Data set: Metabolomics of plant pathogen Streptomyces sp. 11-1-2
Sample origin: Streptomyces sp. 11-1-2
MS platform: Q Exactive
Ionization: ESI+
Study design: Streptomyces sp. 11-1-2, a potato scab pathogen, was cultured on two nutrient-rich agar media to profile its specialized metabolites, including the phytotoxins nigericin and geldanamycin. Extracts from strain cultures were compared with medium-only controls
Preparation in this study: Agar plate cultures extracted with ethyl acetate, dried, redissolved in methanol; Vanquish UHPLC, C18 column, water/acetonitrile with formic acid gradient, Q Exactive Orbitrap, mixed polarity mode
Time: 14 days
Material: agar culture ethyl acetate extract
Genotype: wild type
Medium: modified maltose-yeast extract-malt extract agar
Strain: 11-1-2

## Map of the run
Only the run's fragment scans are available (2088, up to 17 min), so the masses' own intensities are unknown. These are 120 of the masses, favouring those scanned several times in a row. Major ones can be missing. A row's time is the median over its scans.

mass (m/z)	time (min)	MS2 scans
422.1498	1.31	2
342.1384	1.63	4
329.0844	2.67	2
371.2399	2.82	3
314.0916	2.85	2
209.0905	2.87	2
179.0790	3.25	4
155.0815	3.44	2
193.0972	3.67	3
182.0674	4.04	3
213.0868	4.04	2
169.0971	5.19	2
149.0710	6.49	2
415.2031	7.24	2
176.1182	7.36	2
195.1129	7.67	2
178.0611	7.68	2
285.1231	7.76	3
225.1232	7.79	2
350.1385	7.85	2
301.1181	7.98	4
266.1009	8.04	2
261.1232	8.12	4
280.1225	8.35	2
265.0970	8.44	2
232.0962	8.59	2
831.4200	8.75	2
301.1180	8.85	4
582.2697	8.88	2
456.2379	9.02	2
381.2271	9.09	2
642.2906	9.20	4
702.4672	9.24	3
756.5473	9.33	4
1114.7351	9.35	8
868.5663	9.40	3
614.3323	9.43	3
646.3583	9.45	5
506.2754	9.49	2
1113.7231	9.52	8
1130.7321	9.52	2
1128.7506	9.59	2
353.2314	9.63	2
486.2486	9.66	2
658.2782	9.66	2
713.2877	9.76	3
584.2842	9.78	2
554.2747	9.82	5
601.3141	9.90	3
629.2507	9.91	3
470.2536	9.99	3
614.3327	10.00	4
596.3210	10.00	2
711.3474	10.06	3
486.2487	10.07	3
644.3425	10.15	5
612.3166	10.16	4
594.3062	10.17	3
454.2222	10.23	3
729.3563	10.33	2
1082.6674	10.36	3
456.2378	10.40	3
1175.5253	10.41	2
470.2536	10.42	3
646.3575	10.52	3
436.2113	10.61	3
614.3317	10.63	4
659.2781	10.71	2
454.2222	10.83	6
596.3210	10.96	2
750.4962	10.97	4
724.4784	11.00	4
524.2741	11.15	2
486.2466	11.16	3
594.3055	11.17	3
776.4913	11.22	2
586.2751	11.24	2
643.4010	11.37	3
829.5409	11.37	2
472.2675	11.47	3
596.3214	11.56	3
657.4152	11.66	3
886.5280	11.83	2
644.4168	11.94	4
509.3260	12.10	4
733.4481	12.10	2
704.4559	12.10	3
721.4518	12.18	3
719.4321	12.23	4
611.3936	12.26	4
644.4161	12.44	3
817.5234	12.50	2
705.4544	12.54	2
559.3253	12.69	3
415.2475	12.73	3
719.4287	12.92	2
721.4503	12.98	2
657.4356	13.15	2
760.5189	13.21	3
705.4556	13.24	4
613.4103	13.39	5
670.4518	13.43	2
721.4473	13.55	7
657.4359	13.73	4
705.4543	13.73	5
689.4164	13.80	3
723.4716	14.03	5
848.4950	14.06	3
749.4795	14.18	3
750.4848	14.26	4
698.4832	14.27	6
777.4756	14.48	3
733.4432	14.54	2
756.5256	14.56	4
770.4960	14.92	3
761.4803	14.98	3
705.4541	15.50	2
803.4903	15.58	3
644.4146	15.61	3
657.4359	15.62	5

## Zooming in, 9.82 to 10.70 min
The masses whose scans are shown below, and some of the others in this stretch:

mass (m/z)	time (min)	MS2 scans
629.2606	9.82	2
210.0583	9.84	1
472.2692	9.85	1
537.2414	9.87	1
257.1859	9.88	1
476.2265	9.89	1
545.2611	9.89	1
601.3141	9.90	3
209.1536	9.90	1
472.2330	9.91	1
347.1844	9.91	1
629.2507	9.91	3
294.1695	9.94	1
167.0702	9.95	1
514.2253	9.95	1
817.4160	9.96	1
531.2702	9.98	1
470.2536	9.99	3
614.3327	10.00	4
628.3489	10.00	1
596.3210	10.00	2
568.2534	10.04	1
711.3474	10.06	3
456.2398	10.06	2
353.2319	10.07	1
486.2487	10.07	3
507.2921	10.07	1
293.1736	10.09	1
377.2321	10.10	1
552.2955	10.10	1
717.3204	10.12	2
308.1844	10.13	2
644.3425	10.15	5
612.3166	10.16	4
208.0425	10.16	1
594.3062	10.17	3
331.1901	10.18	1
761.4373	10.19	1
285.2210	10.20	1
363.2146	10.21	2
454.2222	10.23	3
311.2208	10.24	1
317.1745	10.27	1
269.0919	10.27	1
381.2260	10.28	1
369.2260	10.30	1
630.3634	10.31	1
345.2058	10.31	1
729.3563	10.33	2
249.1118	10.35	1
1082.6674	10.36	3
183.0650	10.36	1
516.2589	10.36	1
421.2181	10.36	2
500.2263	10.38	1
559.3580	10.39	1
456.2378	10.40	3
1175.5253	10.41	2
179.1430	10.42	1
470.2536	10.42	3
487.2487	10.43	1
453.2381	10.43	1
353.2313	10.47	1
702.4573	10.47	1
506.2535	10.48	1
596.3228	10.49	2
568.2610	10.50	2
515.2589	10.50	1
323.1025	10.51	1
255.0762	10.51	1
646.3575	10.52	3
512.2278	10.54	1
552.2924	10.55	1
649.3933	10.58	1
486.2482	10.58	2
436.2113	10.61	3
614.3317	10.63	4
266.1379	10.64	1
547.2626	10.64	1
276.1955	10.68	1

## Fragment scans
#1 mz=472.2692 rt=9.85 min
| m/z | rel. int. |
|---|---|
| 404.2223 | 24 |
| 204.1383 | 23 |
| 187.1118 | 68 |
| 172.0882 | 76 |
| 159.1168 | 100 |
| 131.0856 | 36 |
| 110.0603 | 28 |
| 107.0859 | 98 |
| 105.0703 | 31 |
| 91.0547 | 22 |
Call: Composition C27H38NO6+; not identified further.
Assigned peaks:
- m/z 91.0547 C7H7+
- m/z 105.0703 C8H9+
- m/z 107.0859 C8H11+
- m/z 110.0603 C6H8NO+
- m/z 131.0856 C10H11+
- m/z 159.1168 C12H15+
- m/z 172.0882 C12H12O+•
- m/z 187.1118 C13H15O+
- m/z 204.1383 C13H18NO+
- m/z 404.2223 C26H30NO3+

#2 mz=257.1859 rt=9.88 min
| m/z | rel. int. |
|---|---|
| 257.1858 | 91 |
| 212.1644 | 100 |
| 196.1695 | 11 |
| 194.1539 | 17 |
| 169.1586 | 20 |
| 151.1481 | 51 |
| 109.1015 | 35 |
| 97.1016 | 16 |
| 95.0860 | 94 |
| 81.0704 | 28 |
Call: C13H25N2O3+; most likely C13H24N2O3 as [M+H]+. No structure assigned. Likely class: Carboxylic acids and derivatives.
Assigned peaks:
- m/z 81.0704 C6H9+
- m/z 95.0860 C7H11+
- m/z 97.1016 C7H13+
- m/z 109.1015 C8H13+
- m/z 151.1481 C11H19+
- m/z 169.1586 C11H21O+ loss of C2H4N2O2
- m/z 194.1539 C12H20NO+ loss of CH5NO2
- m/z 196.1695 C12H22NO+ loss of CH3NO2
- m/z 212.1644 C12H22NO2+ loss of CH3NO
- m/z 257.1858 precursor

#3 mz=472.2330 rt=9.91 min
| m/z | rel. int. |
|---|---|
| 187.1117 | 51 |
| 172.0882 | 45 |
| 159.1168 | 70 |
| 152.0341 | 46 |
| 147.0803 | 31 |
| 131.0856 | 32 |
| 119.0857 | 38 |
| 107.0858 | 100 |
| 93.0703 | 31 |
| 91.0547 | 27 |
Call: Composition C26H34NO7+; not identified further.
Assigned peaks:
- m/z 91.0547 C7H7+
- m/z 93.0703 C7H9+
- m/z 107.0858 C8H11+
- m/z 119.0857 C9H11+
- m/z 131.0856 C10H11+
- m/z 147.0803 C10H11O+
- m/z 152.0341 C7H6NO3+
- m/z 159.1168 C12H15+
- m/z 172.0882 C12H12O+•
- m/z 187.1117 C13H15O+

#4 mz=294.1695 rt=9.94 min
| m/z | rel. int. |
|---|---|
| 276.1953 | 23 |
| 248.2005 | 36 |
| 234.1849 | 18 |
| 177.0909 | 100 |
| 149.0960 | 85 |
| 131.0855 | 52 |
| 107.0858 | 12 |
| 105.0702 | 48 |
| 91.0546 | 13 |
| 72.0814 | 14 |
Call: Level 3: related to the [M+H]+ ion of C-7-methyl substituted CFA-Ile, CCC(C)C(NC(=O)C1=CC(C)CC2C(=O)CCC12)C(=O)O, with -CH2 (-14.0157 Da). That gives C16H23NO4 ([M+H]+). Reads as one CH2 fewer (demethylated form or lower homolog). The link is tentative.
Assigned peaks:
- m/z 72.0814 C4H10N+
- m/z 91.0546 C7H7+
- m/z 105.0702 C8H9+
- m/z 107.0858 C8H11+
- m/z 131.0855 C10H11+
- m/z 149.0960 C10H13O+
- m/z 177.0909 C11H13O2+

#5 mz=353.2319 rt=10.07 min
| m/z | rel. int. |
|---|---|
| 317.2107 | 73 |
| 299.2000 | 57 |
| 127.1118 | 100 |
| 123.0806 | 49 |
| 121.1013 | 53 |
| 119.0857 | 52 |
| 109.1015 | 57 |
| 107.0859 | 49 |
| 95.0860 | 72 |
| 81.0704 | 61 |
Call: C20H33O5+; most likely C20H32O5 as [M+H]+. No structure assigned.
Assigned peaks:
- m/z 81.0704 C6H9+
- m/z 95.0860 C7H11+
- m/z 107.0859 C8H11+
- m/z 109.1015 C8H13+
- m/z 119.0857 C9H11+
- m/z 121.1013 C9H13+
- m/z 123.0806 C8H11O+
- m/z 127.1118 C8H15O+
- m/z 317.2107 C20H29O3+ loss of 2 H2O

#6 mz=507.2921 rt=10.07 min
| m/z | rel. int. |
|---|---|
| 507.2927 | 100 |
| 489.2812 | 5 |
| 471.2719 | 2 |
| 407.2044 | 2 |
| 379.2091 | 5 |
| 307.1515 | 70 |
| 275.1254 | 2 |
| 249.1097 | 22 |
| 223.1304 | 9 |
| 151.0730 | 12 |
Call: C26H44NaO8+; most likely C26H44O8 as [M+Na]+. No structure assigned.
Assigned peaks:
- m/z 151.0730 C7H12NaO2+
- m/z 223.1304 C11H20NaO3+
- m/z 249.1097 C12H18NaO4+
- m/z 307.1515 C15H24NaO5+
- m/z 379.2091 C19H32NaO6+
- m/z 507.2927 precursor

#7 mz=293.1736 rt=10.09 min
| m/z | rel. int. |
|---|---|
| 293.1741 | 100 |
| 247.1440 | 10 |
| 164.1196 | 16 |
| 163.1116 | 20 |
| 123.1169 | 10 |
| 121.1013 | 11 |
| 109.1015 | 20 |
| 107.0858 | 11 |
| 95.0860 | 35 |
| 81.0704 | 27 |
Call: Composition C17H25O4+; not identified further.
Assigned peaks:
- m/z 81.0704 C6H9+
- m/z 95.0860 C7H11+
- m/z 107.0858 C8H11+
- m/z 109.1015 C8H13+
- m/z 121.1013 C9H13+
- m/z 123.1169 C9H15+
- m/z 163.1116 C11H15O+
- m/z 164.1196 C11H16O+•
- m/z 293.1741 precursor

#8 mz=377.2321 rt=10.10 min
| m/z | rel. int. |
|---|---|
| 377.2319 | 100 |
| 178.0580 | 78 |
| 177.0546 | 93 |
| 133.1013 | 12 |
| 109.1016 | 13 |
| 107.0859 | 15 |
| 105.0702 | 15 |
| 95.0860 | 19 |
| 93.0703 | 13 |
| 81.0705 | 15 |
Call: Composition C22H33O5+; not identified further.
Assigned peaks:
- m/z 81.0705 C6H9+
- m/z 93.0703 C7H9+
- m/z 95.0860 C7H11+
- m/z 105.0702 C8H9+
- m/z 107.0859 C8H11+
- m/z 109.1016 C8H13+
- m/z 133.1013 C10H13+
- m/z 177.0546 C10H9O3+
- m/z 377.2319 precursor

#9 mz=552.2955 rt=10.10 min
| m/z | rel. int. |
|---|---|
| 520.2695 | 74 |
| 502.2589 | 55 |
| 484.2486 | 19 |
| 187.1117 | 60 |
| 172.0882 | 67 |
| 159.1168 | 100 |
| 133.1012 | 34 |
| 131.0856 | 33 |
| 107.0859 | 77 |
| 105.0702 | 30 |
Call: Ion formula probably C32H42NO7+.
Assigned peaks:
- m/z 105.0702 C8H9+
- m/z 107.0859 C8H11+
- m/z 131.0856 C10H11+
- m/z 133.1012 C10H13+
- m/z 159.1168 C12H15+
- m/z 172.0882 C12H12O+•
- m/z 187.1117 C13H15O+
- m/z 484.2486 C31H34NO4+
- m/z 502.2589 C31H36NO5+
- m/z 520.2695 C31H38NO6+ loss of CH4O

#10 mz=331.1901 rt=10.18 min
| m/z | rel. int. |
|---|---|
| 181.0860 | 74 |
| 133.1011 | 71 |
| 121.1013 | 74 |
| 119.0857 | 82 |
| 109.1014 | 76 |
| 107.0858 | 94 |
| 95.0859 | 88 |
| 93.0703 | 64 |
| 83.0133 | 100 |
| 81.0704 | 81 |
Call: Composition C20H27O4+; not identified further.
Assigned peaks:
- m/z 81.0704 C6H9+
- m/z 83.0133 C4H3O2+
- m/z 93.0703 C7H9+
- m/z 95.0859 C7H11+
- m/z 107.0858 C8H11+
- m/z 109.1014 C8H13+
- m/z 119.0857 C9H11+
- m/z 121.1013 C9H13+
- m/z 133.1011 C10H13+
- m/z 181.0860 C10H13O3+

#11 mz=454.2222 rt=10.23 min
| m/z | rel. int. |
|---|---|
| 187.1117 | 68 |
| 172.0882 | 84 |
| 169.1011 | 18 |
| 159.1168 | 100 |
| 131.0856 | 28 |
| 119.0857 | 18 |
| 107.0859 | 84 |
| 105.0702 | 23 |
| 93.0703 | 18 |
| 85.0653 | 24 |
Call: Ion formula probably C26H32NO6+.
Assigned peaks:
- m/z 85.0653 C5H9O+
- m/z 93.0703 C7H9+
- m/z 105.0702 C8H9+
- m/z 107.0859 C8H11+
- m/z 119.0857 C9H11+
- m/z 131.0856 C10H11+
- m/z 159.1168 C12H15+
- m/z 169.1011 C13H13+
- m/z 172.0882 C12H12O+•
- m/z 187.1117 C13H15O+

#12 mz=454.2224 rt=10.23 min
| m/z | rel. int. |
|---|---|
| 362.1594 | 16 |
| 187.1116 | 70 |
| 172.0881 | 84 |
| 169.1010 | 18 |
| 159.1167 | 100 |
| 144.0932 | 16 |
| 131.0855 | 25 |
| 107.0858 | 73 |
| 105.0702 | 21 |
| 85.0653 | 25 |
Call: Ion formula probably C26H32NO6+.
Assigned peaks:
- m/z 85.0653 C5H9O+
- m/z 105.0702 C8H9+
- m/z 107.0858 C8H11+
- m/z 131.0855 C10H11+
- m/z 144.0932 C11H12+•
- m/z 159.1167 C12H15+
- m/z 169.1010 C13H13+
- m/z 172.0881 C12H12O+•
- m/z 187.1116 C13H15O+
- m/z 362.1594 C19H24NO6+ loss of C7H8

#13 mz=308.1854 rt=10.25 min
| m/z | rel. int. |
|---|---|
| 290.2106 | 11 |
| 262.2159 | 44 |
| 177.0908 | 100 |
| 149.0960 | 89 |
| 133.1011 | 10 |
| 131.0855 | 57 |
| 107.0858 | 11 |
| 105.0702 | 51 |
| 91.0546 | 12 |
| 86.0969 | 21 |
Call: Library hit: C-7-methyl substituted CFA-Ile; C17H25NO4; [M+H]+; O=C1CCC2C(C(=O)NC(C(=O)O)C(C)CC)=CC(C)CC12. Stereochemistry is not determined.
Assigned peaks:
- m/z 86.0969 C5H12N+
- m/z 91.0546 C7H7+
- m/z 105.0702 C8H9+
- m/z 107.0858 C8H11+
- m/z 131.0855 C10H11+
- m/z 133.1011 C10H13+
- m/z 149.0960 C10H13O+
- m/z 177.0908 C11H13O2+

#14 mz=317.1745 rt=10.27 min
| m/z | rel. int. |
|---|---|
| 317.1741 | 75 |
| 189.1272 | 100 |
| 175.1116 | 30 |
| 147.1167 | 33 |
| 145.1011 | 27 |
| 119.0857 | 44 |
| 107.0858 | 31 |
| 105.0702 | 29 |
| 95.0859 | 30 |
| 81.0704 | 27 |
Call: Composition C19H25O4+; not identified further.
Assigned peaks:
- m/z 81.0704 C6H9+
- m/z 95.0859 C7H11+
- m/z 105.0702 C8H9+
- m/z 107.0858 C8H11+
- m/z 119.0857 C9H11+
- m/z 145.1011 C11H13+
- m/z 147.1167 C11H15+
- m/z 175.1116 C12H15O+
- m/z 189.1272 C13H17O+
- m/z 317.1741 precursor

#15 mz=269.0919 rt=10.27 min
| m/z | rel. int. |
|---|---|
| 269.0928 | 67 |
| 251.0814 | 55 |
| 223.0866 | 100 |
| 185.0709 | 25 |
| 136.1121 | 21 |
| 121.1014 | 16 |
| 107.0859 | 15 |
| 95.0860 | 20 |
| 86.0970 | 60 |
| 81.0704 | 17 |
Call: C15H13N2O3+; most likely C15H12N2O3 as [M+H]+. No structure assigned.

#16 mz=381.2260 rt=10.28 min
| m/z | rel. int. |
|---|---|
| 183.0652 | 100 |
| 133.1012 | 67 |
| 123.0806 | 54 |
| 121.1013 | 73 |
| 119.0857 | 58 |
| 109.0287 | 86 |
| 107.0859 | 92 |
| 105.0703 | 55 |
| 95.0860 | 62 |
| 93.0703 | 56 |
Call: Ion formula probably C21H33O6+. This ion alone may not settle the call.
Assigned peaks:
- m/z 93.0703 C7H9+
- m/z 95.0860 C7H11+
- m/z 105.0703 C8H9+
- m/z 107.0859 C8H11+
- m/z 109.0287 C6H5O2+
- m/z 119.0857 C9H11+
- m/z 121.1013 C9H13+
- m/z 123.0806 C8H11O+
- m/z 133.1012 C10H13+
- m/z 183.0652 C9H11O4+

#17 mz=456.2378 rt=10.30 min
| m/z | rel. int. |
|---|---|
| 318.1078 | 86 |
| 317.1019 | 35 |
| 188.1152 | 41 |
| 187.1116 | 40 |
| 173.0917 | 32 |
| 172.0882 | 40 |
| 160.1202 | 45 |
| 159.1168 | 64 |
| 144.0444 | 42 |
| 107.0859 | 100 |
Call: Composition C26H34NO6+; not identified further.
Structure candidates for C26H33NO6 [M+H]+, most likely first:
- COC1C=CC=CC=CCC(O)C(C)C(O)C(C)=CCCC2=CC(=O)C=C(NC(=O)C1)C2=O (12%)
- not listed (88%)
Assigned peaks:
- m/z 107.0859 C8H11+
- m/z 144.0444 C9H6NO+
- m/z 159.1168 C12H15+
- m/z 172.0882 C12H12O+•
- m/z 187.1116 C13H15O+
- m/z 317.1019 C17H17O6+

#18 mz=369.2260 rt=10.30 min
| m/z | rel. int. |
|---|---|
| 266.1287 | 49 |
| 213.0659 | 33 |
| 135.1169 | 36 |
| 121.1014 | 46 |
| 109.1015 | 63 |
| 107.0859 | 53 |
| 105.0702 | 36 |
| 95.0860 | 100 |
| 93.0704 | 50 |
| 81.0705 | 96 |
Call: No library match. No formula scored well. By mass alone: 135.1169 C10H15+, 121.1014 C9H13+, 109.1015 C8H13+, 107.0859 C8H11+, 105.0702 C8H9+, 95.0860 C7H11+, 93.0704 C7H9+, 81.0705 C6H9+.

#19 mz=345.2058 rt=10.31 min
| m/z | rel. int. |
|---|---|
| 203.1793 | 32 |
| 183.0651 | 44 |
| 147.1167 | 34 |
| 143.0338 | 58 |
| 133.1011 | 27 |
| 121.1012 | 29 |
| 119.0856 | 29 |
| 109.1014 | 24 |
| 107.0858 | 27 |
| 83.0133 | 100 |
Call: Composition C21H29O4+; not identified further.
Assigned peaks:
- m/z 83.0133 C4H3O2+
- m/z 107.0858 C8H11+
- m/z 109.1014 C8H13+
- m/z 119.0856 C9H11+
- m/z 121.1012 C9H13+
- m/z 133.1011 C10H13+
- m/z 143.0338 C6H7O4+
- m/z 147.1167 C11H15+
- m/z 183.0651 C9H11O4+
- m/z 203.1793 C15H23+

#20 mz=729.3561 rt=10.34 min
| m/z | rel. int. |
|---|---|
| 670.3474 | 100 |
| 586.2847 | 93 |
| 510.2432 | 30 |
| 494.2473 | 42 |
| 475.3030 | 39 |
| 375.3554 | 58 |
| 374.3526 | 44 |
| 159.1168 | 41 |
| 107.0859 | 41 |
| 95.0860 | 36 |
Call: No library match. No formula scored well. By mass alone: 159.1168 C12H15+, 107.0859 C8H11+, 95.0860 C7H11+.

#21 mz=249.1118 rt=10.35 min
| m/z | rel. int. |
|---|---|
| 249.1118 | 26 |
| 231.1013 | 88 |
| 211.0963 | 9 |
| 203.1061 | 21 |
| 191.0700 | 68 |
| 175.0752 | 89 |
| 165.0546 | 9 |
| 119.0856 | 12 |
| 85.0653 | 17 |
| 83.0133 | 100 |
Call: Composition C14H17O4+; not identified further.
Assigned peaks:
- m/z 83.0133 C4H3O2+
- m/z 85.0653 C5H9O+
- m/z 119.0856 C9H11+
- m/z 165.0546 C9H9O3+ loss of C5H8O
- m/z 175.0752 C11H11O2+ loss of C3H6O2
- m/z 191.0700 C11H11O3+ loss of C3H6O
- m/z 203.1061 C13H15O2+ loss of CH2O2
- m/z 211.0963 C11H15O4+ loss of C3H2
- m/z 231.1013 C14H15O3+ loss of H2O
- m/z 249.1118 precursor

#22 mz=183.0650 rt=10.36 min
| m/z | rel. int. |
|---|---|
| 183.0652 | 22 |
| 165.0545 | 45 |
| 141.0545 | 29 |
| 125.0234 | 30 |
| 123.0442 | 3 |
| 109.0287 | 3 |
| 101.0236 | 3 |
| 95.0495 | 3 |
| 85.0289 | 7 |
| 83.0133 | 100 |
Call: Composition C9H11O4+; not identified further.
Assigned peaks:
- m/z 83.0133 C4H3O2+
- m/z 85.0289 C4H5O2+ loss of C5H6O2
- m/z 125.0234 C6H5O3+ loss of C3H6O
- m/z 141.0545 C7H9O3+ loss of C2H2O
- m/z 165.0545 C9H9O3+ loss of H2O
- m/z 183.0652 precursor

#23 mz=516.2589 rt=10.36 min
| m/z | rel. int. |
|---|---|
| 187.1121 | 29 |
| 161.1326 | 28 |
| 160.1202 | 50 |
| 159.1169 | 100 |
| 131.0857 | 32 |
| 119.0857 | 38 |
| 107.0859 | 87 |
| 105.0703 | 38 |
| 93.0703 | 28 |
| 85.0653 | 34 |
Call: Composition C28H38NO8+; not identified further.
Assigned peaks:
- m/z 85.0653 C5H9O+
- m/z 93.0703 C7H9+
- m/z 105.0703 C8H9+
- m/z 107.0859 C8H11+
- m/z 119.0857 C9H11+
- m/z 131.0857 C10H11+
- m/z 159.1169 C12H15+
- m/z 161.1326 C12H17+
- m/z 187.1121 C13H15O+

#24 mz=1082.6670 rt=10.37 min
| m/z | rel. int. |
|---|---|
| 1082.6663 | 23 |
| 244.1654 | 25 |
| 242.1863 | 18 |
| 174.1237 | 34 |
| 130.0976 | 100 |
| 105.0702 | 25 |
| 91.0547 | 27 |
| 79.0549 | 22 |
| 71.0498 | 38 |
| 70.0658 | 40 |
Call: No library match. No formula scored well. By mass alone: 174.1237 C7H16N3O2+, 130.0976 C5H12N3O+, 105.0702 C8H9+, 91.0547 C7H7+, 79.0549 C6H7+, 71.0498 C4H7O+.

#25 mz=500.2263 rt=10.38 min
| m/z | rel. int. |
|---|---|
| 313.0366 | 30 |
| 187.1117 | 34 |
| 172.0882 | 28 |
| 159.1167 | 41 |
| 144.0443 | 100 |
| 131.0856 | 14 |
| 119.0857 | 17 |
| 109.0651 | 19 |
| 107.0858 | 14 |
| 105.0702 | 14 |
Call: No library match. No formula scored well. By mass alone: 159.1167 C12H15+, 144.0443 C9H6NO+, 131.0856 C10H11+, 119.0857 C9H11+, 109.0651 C7H9O+, 107.0858 C8H11+, 105.0702 C8H9+.

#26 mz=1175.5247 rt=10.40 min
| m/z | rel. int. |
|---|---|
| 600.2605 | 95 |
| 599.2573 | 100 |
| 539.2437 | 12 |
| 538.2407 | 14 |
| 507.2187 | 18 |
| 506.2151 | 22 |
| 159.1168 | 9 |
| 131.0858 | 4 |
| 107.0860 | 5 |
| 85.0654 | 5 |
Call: Ion formula probably C58H80N4NaO20+. This ion alone may not settle the call. Much of the strong signal is not assigned to this ion.

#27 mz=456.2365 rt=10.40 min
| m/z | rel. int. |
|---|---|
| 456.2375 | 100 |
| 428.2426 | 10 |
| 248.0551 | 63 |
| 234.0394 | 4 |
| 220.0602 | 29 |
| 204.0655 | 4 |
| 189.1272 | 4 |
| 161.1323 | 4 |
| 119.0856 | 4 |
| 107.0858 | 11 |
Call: Composition C26H34NO6+; not identified further. A better scan would help confirm this.
Structure candidates for C26H33NO6 [M+H]+, most likely first:
- COC1C=CC=CC=CCC(O)C(C)C(O)C(C)=CCCC2=CC(=O)C=C(NC(=O)C1)C2=O (16%)
- not listed (84%)
Assigned peaks:
- m/z 107.0858 C8H11+
- m/z 119.0856 C9H11+
- m/z 161.1323 C12H17+
- m/z 189.1272 C13H17O+
- m/z 204.0655 C11H10NO3+
- m/z 220.0602 C11H10NO4+
- m/z 234.0394 C11H8NO5+
- m/z 248.0551 C12H10NO5+
- m/z 428.2426 C25H34NO5+ loss of CO
- m/z 456.2375 precursor

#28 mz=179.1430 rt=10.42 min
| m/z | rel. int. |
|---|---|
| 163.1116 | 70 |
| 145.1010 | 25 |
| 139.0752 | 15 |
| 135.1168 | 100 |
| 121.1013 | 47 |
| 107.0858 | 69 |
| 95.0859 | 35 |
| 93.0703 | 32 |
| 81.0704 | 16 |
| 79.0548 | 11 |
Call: Composition C12H19O+; not identified further.
Assigned peaks:
- m/z 79.0548 C6H7+
- m/z 81.0704 C6H9+ loss of C6H10O
- m/z 93.0703 C7H9+ loss of C5H10O
- m/z 95.0859 C7H11+ loss of C5H8O
- m/z 107.0858 C8H11+ loss of C4H8O
- m/z 121.1013 C9H13+ loss of C3H6O
- m/z 135.1168 C10H15+ loss of C2H4O
- m/z 145.1010 C11H13+
- m/z 163.1116 C11H15O+ loss of CH4

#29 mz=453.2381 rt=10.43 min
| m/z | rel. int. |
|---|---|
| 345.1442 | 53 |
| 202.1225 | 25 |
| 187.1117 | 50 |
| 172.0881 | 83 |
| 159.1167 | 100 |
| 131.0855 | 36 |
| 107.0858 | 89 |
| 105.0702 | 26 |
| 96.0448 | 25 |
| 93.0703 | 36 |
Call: Composition C26H33N2O5+; not identified further.
Assigned peaks:
- m/z 93.0703 C7H9+
- m/z 96.0448 C5H6NO+
- m/z 105.0702 C8H9+
- m/z 107.0858 C8H11+
- m/z 131.0855 C10H11+
- m/z 159.1167 C12H15+
- m/z 172.0881 C12H12O+•
- m/z 187.1117 C13H15O+
- m/z 202.1225 C13H16NO+
- m/z 345.1442 C18H21N2O5+

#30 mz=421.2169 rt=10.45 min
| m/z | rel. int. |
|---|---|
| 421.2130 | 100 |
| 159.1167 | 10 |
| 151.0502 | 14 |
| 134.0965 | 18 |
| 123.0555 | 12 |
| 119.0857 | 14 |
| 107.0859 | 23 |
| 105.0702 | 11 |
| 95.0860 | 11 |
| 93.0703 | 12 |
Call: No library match. No formula scored well. By mass alone: 159.1167 C12H15+, 134.0965 C9H12N+, 123.0555 C6H7N2O+, 119.0857 C9H11+, 107.0859 C8H11+, 105.0702 C8H9+, 95.0860 C7H11+, 93.0703 C7H9+.

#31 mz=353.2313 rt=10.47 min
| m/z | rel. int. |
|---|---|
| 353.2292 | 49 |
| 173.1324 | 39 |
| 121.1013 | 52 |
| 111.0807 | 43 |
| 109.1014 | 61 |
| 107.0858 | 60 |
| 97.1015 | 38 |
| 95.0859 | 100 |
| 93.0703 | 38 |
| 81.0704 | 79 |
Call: Ion formula probably C20H33O5+.
Assigned peaks:
- m/z 81.0704 C6H9+
- m/z 93.0703 C7H9+
- m/z 95.0859 C7H11+
- m/z 97.1015 C7H13+
- m/z 107.0858 C8H11+
- m/z 109.1014 C8H13+
- m/z 111.0807 C7H11O+
- m/z 121.1013 C9H13+
- m/z 173.1324 C13H17+
- m/z 353.2292 precursor

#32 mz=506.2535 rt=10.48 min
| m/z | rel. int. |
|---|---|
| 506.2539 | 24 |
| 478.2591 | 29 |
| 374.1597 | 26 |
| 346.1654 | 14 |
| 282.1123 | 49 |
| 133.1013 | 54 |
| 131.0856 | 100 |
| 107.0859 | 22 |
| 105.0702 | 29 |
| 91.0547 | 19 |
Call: Composition C30H36NO6+; not identified further.
Assigned peaks:
- m/z 91.0547 C7H7+
- m/z 105.0702 C8H9+
- m/z 107.0859 C8H11+
- m/z 131.0856 C10H11+
- m/z 133.1013 C10H13+
- m/z 282.1123 C17H16NO3+
- m/z 346.1654 C19H24NO5+
- m/z 374.1597 C20H24NO6+
- m/z 478.2591 C29H36NO5+ loss of CO
- m/z 506.2539 precursor

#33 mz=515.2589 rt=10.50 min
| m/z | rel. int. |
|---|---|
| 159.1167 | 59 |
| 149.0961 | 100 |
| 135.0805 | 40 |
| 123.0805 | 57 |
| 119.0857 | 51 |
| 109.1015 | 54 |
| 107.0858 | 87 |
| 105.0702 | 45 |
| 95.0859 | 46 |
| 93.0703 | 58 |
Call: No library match. Formula candidates: C36H35O3+ 0.20; C24H39N2O10+ 0.15. By mass alone: 159.1167 C12H15+, 149.0961 C10H13O+, 135.0805 C9H11O+, 123.0805 C8H11O+, 119.0857 C9H11+, 109.1015 C8H13+, 107.0858 C8H11+, 105.0702 C8H9+, 95.0859 C7H11+, 93.0703 C7H9+.

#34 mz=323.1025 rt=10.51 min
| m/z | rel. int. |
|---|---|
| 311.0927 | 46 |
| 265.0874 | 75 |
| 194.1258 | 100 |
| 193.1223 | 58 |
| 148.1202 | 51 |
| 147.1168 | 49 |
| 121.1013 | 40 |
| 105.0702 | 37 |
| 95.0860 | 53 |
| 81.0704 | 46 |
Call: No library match. No formula scored well. By mass alone: 147.1168 C11H15+, 121.1013 C9H13+, 105.0702 C8H9+, 95.0860 C7H11+, 81.0704 C6H9+.

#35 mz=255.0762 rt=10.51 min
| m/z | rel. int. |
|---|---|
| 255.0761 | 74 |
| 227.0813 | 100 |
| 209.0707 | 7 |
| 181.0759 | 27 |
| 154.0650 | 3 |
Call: C14H11N2O3+; most likely C14H10N2O3 as [M+H]+. No structure assigned.
Structure candidates for C14H10N2O3 [M+H]+, most likely first:
- 9H-Pyrido(3,4-b)indole-3-carboxylic acid, 1-acetyl-, CC(=O)c1nc(C(=O)O)cc2c1[nH]c1ccccc12 (15%)
- O=C(O)c1cc2c([nH]c3ccccc32)c(C=CO)n1 (in silico) (5%)
- 5-methyl-4-oxo-1H-1,10-phenanthroline-2-carboxylic acid, Cc1cc2cccnc2c2[nH]c(C(=O)O)cc(=O)c12 (3%)
- not listed (77%)
Assigned peaks:
- m/z 181.0759 C12H9N2+ loss of C2H2O3
- m/z 209.0707 C13H9N2O+ loss of CH2O2
- m/z 227.0813 C13H11N2O2+ loss of CO
- m/z 255.0761 precursor

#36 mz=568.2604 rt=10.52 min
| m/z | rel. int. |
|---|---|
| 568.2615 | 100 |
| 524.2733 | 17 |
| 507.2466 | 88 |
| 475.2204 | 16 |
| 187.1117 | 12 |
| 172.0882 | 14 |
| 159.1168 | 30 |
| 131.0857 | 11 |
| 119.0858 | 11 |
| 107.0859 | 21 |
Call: C28H39N3NaO8+; most likely C28H39N3O8 as [M+Na]+. No structure assigned.
Structure candidates for C28H39N3O8 [M+Na]+, most likely first:
- COC1C=CC=C(C)C(=O)NC2=CC(=O)C(N)=C(CC(C)CC(OC)C(O)C(C)C=C(C)C1OC(N)=O)C2=O (15%)
- not listed (85%)
Assigned peaks:
- m/z 107.0859 C8H11+
- m/z 119.0858 C9H11+
- m/z 131.0857 C10H11+
- m/z 159.1168 C12H15+
- m/z 172.0882 C10H10N3+
- m/z 187.1117 C13H15O+
- m/z 475.2204 C26H32N2NaO5+ loss of C2H7NO3
- m/z 507.2466 C27H36N2NaO6+ loss of CH3NO2
- m/z 524.2733 C27H39N3NaO6+ loss of CO2
- m/z 568.2615 precursor

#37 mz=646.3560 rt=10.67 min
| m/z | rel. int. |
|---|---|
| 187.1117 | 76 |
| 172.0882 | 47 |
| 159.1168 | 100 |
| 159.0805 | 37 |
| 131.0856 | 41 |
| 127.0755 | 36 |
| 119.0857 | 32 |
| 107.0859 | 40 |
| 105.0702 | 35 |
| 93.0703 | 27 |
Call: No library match. Formula candidates: C28H57NO13P+ 0.38; C33H53NNaO10+ 0.09. By mass alone: 159.1168 C12H15+, 131.0856 C10H11+, 127.0755 C7H11O2+, 119.0857 C9H11+, 107.0859 C8H11+, 105.0702 C8H9+, 93.0703 C7H9+.

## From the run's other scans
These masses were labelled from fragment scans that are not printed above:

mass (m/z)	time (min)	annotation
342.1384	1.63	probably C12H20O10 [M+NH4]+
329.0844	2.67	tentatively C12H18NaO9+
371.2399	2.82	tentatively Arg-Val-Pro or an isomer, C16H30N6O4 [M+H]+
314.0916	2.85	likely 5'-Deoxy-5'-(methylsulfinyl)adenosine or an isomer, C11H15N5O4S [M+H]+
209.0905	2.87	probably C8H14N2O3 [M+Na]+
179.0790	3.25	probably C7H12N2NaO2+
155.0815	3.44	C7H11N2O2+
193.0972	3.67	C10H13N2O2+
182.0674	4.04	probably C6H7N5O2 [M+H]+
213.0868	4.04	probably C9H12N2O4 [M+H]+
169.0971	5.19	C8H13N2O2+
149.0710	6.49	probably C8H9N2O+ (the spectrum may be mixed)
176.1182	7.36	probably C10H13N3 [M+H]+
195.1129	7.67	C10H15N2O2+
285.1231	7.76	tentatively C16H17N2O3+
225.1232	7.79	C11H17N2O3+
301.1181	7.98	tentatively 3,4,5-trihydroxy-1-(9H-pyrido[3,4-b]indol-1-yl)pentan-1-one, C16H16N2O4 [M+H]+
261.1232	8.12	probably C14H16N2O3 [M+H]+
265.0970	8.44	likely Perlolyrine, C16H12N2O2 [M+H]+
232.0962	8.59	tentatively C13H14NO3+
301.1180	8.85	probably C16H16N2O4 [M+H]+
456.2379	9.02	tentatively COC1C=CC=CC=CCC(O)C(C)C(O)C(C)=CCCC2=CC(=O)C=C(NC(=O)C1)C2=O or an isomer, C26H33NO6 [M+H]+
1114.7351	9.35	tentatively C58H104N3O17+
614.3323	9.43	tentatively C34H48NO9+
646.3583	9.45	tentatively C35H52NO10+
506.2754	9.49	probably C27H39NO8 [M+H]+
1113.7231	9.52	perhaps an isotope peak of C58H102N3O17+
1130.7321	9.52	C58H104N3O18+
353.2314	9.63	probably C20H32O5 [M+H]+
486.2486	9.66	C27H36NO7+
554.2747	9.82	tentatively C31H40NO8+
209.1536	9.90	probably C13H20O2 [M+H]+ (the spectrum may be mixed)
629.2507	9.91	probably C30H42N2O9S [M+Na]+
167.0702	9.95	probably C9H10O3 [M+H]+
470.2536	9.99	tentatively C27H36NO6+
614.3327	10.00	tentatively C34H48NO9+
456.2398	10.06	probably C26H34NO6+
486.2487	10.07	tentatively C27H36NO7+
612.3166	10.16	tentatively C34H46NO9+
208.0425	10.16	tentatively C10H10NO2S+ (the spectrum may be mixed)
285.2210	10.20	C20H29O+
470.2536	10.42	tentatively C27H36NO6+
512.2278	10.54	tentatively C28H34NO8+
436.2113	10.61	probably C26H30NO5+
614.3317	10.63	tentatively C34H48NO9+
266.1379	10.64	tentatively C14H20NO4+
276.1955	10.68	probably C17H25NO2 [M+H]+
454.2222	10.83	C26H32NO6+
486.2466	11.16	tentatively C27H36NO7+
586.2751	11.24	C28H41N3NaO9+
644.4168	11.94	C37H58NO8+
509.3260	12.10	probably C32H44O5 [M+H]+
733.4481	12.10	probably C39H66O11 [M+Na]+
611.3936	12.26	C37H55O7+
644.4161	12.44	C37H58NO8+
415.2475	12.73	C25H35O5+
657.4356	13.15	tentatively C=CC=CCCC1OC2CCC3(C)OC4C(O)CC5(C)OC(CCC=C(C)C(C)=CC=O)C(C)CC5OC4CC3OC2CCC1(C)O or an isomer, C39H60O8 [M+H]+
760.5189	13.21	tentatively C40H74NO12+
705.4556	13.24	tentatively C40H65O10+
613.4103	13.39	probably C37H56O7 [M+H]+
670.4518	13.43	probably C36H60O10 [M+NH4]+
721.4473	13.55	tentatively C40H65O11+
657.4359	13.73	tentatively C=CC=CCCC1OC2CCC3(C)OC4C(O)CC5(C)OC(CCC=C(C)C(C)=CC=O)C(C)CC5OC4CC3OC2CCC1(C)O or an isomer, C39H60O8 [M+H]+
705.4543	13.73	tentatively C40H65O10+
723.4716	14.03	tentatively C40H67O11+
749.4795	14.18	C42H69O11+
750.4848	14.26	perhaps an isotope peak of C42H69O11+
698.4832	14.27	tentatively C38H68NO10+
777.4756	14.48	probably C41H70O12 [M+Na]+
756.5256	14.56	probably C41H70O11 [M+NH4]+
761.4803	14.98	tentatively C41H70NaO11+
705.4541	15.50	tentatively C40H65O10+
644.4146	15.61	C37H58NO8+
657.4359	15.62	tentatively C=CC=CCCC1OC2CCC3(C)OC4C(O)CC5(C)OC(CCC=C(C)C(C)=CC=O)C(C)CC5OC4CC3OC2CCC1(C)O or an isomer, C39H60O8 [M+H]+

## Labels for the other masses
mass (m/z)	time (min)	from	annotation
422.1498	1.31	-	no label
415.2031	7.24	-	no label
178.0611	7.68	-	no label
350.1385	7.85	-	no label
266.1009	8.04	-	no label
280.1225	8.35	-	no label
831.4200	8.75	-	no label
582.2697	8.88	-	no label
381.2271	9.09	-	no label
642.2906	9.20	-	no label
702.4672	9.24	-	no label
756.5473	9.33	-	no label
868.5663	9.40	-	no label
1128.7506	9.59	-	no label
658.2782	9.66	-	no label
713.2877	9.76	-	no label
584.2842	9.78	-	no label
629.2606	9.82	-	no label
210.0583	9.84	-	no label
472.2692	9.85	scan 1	C27H38NO6+
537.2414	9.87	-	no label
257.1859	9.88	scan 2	probably C13H24N2O3 [M+H]+
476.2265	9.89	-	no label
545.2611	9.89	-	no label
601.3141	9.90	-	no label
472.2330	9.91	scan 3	C26H34NO7+
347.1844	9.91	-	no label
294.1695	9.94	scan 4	probably C16H23NO4 [M+H]+
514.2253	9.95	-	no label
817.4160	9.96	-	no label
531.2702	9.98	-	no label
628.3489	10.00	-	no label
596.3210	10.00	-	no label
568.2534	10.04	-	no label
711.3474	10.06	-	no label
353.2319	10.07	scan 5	probably C20H32O5 [M+H]+
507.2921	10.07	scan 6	probably C26H44O8 [M+Na]+
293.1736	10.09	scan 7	C17H25O4+
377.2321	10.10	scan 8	C22H33O5+
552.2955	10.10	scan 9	tentatively C32H42NO7+
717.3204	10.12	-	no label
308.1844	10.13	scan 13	putatively C-7-methyl substituted CFA-Ile or an isomer, C17H25NO4 [M+H]+
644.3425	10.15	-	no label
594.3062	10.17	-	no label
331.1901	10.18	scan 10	C20H27O4+
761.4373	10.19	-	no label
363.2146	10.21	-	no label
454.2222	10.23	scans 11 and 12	tentatively C26H32NO6+
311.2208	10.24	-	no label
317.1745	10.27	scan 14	C19H25O4+
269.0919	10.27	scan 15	probably C15H12N2O3 [M+H]+
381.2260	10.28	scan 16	tentatively C21H33O6+
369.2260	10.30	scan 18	no label
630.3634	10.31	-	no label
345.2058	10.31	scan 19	C21H29O4+
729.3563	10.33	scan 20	no label
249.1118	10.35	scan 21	C14H17O4+
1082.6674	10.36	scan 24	no label
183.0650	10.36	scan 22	C9H11O4+
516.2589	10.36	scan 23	C28H38NO8+
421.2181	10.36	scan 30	no label
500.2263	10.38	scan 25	no label
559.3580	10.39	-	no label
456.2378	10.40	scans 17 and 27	C26H34NO6+
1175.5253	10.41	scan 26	tentatively C58H80N4NaO20+ (the spectrum may be mixed)
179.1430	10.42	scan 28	C12H19O+
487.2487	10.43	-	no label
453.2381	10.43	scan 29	C26H33N2O5+
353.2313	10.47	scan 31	tentatively C20H33O5+
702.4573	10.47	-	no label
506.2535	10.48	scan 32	C30H36NO6+
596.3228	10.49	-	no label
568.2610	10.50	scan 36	probably C28H39N3O8 [M+Na]+
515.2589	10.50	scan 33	no label
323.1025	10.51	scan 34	no label
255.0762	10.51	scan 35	probably C14H10N2O3 [M+H]+
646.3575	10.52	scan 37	no label
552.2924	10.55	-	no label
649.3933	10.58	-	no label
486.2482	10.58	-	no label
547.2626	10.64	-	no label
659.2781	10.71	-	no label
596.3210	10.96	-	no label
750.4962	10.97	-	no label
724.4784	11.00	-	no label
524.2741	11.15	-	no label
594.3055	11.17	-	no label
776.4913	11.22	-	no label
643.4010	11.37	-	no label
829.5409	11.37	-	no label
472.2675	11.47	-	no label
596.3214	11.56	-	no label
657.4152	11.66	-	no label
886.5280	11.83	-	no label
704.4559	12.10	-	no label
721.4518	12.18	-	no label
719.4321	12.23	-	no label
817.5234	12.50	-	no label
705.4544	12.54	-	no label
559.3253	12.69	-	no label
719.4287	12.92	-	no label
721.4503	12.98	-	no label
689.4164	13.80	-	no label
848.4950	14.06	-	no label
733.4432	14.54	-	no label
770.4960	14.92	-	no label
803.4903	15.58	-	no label